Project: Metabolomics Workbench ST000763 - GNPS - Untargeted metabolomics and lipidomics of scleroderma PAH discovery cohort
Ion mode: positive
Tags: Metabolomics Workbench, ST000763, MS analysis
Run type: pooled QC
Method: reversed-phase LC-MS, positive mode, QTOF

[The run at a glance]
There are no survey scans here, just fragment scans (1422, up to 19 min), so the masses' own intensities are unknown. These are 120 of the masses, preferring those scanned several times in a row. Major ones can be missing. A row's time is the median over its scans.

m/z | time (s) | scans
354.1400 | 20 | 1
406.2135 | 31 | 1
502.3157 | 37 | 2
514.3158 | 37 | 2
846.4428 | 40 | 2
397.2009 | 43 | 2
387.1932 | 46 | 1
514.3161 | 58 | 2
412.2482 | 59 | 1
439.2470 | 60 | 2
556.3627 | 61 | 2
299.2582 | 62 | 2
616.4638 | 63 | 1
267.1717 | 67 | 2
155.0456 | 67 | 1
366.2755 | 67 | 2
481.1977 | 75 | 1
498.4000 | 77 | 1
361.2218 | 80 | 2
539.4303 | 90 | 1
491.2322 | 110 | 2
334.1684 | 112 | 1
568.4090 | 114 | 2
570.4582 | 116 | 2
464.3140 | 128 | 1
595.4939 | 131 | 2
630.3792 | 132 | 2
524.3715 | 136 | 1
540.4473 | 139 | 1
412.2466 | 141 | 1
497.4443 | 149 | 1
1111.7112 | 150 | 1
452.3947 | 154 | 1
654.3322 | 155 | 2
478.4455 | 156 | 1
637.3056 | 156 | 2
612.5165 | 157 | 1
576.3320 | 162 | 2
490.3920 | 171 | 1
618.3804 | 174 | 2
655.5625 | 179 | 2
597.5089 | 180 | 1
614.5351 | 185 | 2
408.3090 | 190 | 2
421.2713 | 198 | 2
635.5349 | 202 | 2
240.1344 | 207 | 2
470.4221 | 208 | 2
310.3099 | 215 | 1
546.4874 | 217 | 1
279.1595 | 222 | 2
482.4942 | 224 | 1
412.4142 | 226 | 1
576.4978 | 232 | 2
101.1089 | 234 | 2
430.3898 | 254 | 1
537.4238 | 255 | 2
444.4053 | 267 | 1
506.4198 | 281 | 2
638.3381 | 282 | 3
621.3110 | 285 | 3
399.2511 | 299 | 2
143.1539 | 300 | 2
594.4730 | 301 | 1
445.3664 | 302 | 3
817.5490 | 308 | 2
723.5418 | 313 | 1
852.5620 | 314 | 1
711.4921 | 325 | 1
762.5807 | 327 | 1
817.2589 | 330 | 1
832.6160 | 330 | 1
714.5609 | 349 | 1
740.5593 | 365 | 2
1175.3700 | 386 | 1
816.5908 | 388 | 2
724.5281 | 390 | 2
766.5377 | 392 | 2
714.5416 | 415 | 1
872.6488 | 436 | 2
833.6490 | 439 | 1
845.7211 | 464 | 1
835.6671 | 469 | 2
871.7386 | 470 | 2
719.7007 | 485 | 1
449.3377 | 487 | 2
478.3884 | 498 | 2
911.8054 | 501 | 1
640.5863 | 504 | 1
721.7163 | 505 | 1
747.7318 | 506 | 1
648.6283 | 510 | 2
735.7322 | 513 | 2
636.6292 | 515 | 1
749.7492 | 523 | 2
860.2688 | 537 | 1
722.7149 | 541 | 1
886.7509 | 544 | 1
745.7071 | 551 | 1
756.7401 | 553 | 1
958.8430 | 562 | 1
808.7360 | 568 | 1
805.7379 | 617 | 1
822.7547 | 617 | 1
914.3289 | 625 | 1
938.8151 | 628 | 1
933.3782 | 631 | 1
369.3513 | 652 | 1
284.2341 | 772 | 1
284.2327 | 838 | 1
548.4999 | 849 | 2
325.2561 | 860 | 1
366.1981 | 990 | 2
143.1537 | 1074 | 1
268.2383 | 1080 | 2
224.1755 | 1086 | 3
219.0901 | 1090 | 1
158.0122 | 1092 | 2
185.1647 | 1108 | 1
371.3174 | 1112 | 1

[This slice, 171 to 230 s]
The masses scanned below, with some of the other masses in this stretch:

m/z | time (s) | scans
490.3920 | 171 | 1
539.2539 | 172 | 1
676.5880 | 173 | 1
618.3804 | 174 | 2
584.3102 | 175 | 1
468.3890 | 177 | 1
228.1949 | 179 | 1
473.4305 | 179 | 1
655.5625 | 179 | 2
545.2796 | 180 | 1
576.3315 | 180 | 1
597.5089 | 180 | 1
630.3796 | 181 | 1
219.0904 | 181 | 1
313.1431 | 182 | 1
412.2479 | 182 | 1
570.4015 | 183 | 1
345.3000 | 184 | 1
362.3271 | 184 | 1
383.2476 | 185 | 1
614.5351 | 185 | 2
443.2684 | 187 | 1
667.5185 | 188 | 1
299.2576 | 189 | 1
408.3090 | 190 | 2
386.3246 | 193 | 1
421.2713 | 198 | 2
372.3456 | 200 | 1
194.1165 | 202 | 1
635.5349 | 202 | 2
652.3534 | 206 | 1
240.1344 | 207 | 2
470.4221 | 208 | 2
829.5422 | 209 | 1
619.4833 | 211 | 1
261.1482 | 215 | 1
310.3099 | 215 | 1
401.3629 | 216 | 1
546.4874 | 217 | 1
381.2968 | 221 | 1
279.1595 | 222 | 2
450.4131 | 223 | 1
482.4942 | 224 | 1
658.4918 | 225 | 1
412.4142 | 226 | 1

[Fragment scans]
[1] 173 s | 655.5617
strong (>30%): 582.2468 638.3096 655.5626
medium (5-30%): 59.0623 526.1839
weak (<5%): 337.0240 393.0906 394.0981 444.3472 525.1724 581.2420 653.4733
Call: Tentative composition C38H75N2O6+. Another ion of the same compound would help confirm this. Much of the strong signal is not assigned to this ion.

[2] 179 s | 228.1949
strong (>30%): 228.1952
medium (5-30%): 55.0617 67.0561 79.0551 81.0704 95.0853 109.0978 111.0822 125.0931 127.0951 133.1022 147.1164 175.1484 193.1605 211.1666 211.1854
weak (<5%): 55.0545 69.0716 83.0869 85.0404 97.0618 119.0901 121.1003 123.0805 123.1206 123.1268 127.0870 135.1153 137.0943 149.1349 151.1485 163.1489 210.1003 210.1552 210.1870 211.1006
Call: Ion formula C13H26NO2+; adduct and structure open. A better scan would help confirm this.

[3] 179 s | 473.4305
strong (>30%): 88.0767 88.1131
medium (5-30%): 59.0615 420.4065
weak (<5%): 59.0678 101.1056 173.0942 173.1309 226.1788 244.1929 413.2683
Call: Ranked ion formulas (unconfirmed): C27H57N2O4+ 0.59. If C27H57N2O4+: assigned product ions: 88.1131 C5H14N+, 88.0767 C4H10NO+.

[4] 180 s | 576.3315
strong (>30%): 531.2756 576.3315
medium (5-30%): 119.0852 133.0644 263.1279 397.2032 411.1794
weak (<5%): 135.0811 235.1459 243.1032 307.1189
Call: Mass differences fit C2H7N to 531.2756. Ranked ion formulas (unconfirmed): C35H46NO6+ 0.54. If C35H46NO6+: peaks explained: 531.2756 C33H39O6+, 119.0852 C9H11+.

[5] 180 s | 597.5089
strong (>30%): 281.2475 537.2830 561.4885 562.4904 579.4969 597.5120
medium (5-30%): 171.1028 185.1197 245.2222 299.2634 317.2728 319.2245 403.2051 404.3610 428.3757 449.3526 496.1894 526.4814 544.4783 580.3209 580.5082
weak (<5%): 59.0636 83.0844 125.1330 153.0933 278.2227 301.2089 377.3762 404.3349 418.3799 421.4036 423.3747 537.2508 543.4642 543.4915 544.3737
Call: Mass differences fit H2O to 579.4969, 2 H2O to 561.4885. Tentative composition C36H69O6+. A better scan would help confirm this.

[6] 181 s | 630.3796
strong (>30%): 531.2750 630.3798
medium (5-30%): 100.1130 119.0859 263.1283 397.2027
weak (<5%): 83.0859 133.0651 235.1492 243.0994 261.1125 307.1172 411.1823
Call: Fragments with one fitting formula: 119.0859 C9H11+, 100.1130 C6H14N+. Ranked ion formulas (unconfirmed): C39H52NO6+ 0.43.

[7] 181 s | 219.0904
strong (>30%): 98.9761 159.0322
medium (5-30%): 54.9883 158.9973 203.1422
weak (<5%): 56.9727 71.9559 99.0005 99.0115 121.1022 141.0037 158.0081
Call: Reads as metal adduct ion.

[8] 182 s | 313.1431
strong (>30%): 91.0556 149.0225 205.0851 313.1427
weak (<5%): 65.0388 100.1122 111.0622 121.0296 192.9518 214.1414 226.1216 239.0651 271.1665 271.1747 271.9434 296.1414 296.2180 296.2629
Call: Likely Benzyl butyl phthalate, CCCCOC(=O)c1ccccc1C(=O)OCc1ccccc1 or a close isomer (C19H20O4, [M+H]+). Class: Benzene and substituted derivatives. A better scan would help confirm this.

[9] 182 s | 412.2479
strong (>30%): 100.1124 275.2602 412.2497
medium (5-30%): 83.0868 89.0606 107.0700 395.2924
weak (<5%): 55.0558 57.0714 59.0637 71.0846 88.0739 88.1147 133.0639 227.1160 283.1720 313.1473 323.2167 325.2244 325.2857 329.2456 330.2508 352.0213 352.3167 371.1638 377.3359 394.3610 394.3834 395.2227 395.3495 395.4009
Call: Fragments with one fitting formula: 107.0700 C4H11O3+, 100.1124 C6H14N+, 89.0606 C4H9O2+. Ranked ion formulas (unconfirmed): C25H34NO4+ 0.76. If right, neutral C25H33NO4, [M+H]+.

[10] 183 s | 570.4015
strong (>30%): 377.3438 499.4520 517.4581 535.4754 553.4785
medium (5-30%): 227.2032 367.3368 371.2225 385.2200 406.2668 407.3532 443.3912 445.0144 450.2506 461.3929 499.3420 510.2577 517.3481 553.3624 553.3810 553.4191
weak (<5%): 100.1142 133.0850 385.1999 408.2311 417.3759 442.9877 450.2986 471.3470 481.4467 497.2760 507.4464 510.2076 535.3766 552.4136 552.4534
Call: Ion formula C31H56NO8+; adduct and structure open. A better scan would help confirm this.

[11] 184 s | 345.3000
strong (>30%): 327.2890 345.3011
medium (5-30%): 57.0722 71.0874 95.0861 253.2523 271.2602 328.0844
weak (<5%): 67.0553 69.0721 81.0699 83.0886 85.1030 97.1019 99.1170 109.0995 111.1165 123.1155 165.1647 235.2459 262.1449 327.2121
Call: Mass differences fit H2O to 327.2890. Likely formula C20H40O4 ([M+H]+, ion C20H41O4+). A better scan would help confirm this.

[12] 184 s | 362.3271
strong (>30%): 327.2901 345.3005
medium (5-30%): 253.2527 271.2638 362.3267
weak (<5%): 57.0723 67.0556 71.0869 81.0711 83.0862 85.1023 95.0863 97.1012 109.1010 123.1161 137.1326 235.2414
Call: Appears at about the same time as scan 11, and together they fit one molecule, C20H40O4, as [M+H]+ there and [M+NH4]+ here. Mass differences fit NH3 to 345.3005, H2O + NH3 to 327.2901. Likely the lipid MG 17:0 (C20H40O4, [M+NH4]+).

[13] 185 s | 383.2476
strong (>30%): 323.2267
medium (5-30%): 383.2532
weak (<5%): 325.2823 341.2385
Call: Mass differences fit C2H4O2 to 323.2267. Tentative composition C18H41O4P2+.
Structure candidates for C18H40O4P2 [M+H]+, most likely first: 35% Tetrofosmin, CCOCCP(CCOCC)CCP(CCOCC)CCOCC; 65% not listed

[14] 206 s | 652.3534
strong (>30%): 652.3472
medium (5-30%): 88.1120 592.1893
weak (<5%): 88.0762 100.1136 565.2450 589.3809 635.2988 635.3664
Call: Fragments with one fitting formula: 88.1120 C5H14N+, 88.0762 C4H10NO+.

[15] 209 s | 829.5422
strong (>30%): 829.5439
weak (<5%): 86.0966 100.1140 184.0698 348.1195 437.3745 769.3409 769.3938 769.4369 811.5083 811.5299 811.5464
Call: Mass differences fit H2O to 811.5299. Fragments with one fitting formula: 86.0966 C5H12N+.

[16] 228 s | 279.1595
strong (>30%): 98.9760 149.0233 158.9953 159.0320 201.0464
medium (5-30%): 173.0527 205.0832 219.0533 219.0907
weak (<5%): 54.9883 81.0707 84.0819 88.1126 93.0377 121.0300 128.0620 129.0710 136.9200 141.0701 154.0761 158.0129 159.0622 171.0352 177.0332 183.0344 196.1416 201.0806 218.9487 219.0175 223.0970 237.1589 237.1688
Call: Reads as calcium adduct ion (CaC10H27N2O4+).

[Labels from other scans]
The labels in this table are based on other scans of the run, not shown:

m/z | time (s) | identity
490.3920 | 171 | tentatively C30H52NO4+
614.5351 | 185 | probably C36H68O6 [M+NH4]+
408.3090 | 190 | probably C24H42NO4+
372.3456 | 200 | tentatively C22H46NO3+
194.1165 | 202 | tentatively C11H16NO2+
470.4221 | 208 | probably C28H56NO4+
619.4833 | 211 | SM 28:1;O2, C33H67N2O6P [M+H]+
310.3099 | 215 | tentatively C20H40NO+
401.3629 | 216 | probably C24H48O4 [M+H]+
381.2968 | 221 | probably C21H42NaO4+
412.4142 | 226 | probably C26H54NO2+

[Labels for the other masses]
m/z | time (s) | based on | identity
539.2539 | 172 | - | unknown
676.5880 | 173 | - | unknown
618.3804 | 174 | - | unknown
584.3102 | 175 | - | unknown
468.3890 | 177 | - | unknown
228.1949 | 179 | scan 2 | probably C13H26NO2+
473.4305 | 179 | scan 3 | unknown
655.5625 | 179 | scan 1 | tentatively C38H75N2O6+ (the spectrum may be mixed)
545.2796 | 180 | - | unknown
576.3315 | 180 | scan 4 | unknown
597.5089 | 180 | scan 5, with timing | probably [M+H]+ of the molecule that gives 614.5351 (C36H68O6)
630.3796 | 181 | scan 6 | unknown
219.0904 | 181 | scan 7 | probably a metal adduct ion
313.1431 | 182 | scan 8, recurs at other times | likely Benzyl butyl phthalate or an isomer, C19H20O4 [M+H]+, usually a lab contaminant (perhaps background, or a peak's tail)
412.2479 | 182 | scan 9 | unknown
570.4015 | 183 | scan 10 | probably C31H56NO8+
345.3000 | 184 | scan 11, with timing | probably [M+H]+ of the molecule that gives 362.3271 (likely MG 17:0)
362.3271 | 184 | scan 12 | likely MG 17:0, C20H40O4 [M+NH4]+
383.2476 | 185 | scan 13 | tentatively C18H41O4P2+
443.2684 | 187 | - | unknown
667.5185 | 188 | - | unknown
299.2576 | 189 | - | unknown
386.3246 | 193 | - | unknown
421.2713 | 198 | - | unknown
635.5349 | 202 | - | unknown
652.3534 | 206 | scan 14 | unknown
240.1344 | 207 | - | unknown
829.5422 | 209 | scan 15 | unknown
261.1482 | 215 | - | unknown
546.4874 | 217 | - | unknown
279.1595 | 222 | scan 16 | probably a calcium adduct ion
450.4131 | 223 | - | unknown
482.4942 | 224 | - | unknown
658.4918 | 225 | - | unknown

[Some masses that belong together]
- At 184 s, 2 masses probably come from one molecule, likely MG 17:0 (C20H40O4): 362.3271 [M+NH4]+ and 345.3000 [M+H]+.
- At 185 s, 2 masses probably come from one molecule, C36H68O6: 614.5351 [M+NH4]+ and 597.5089 [M+H]+.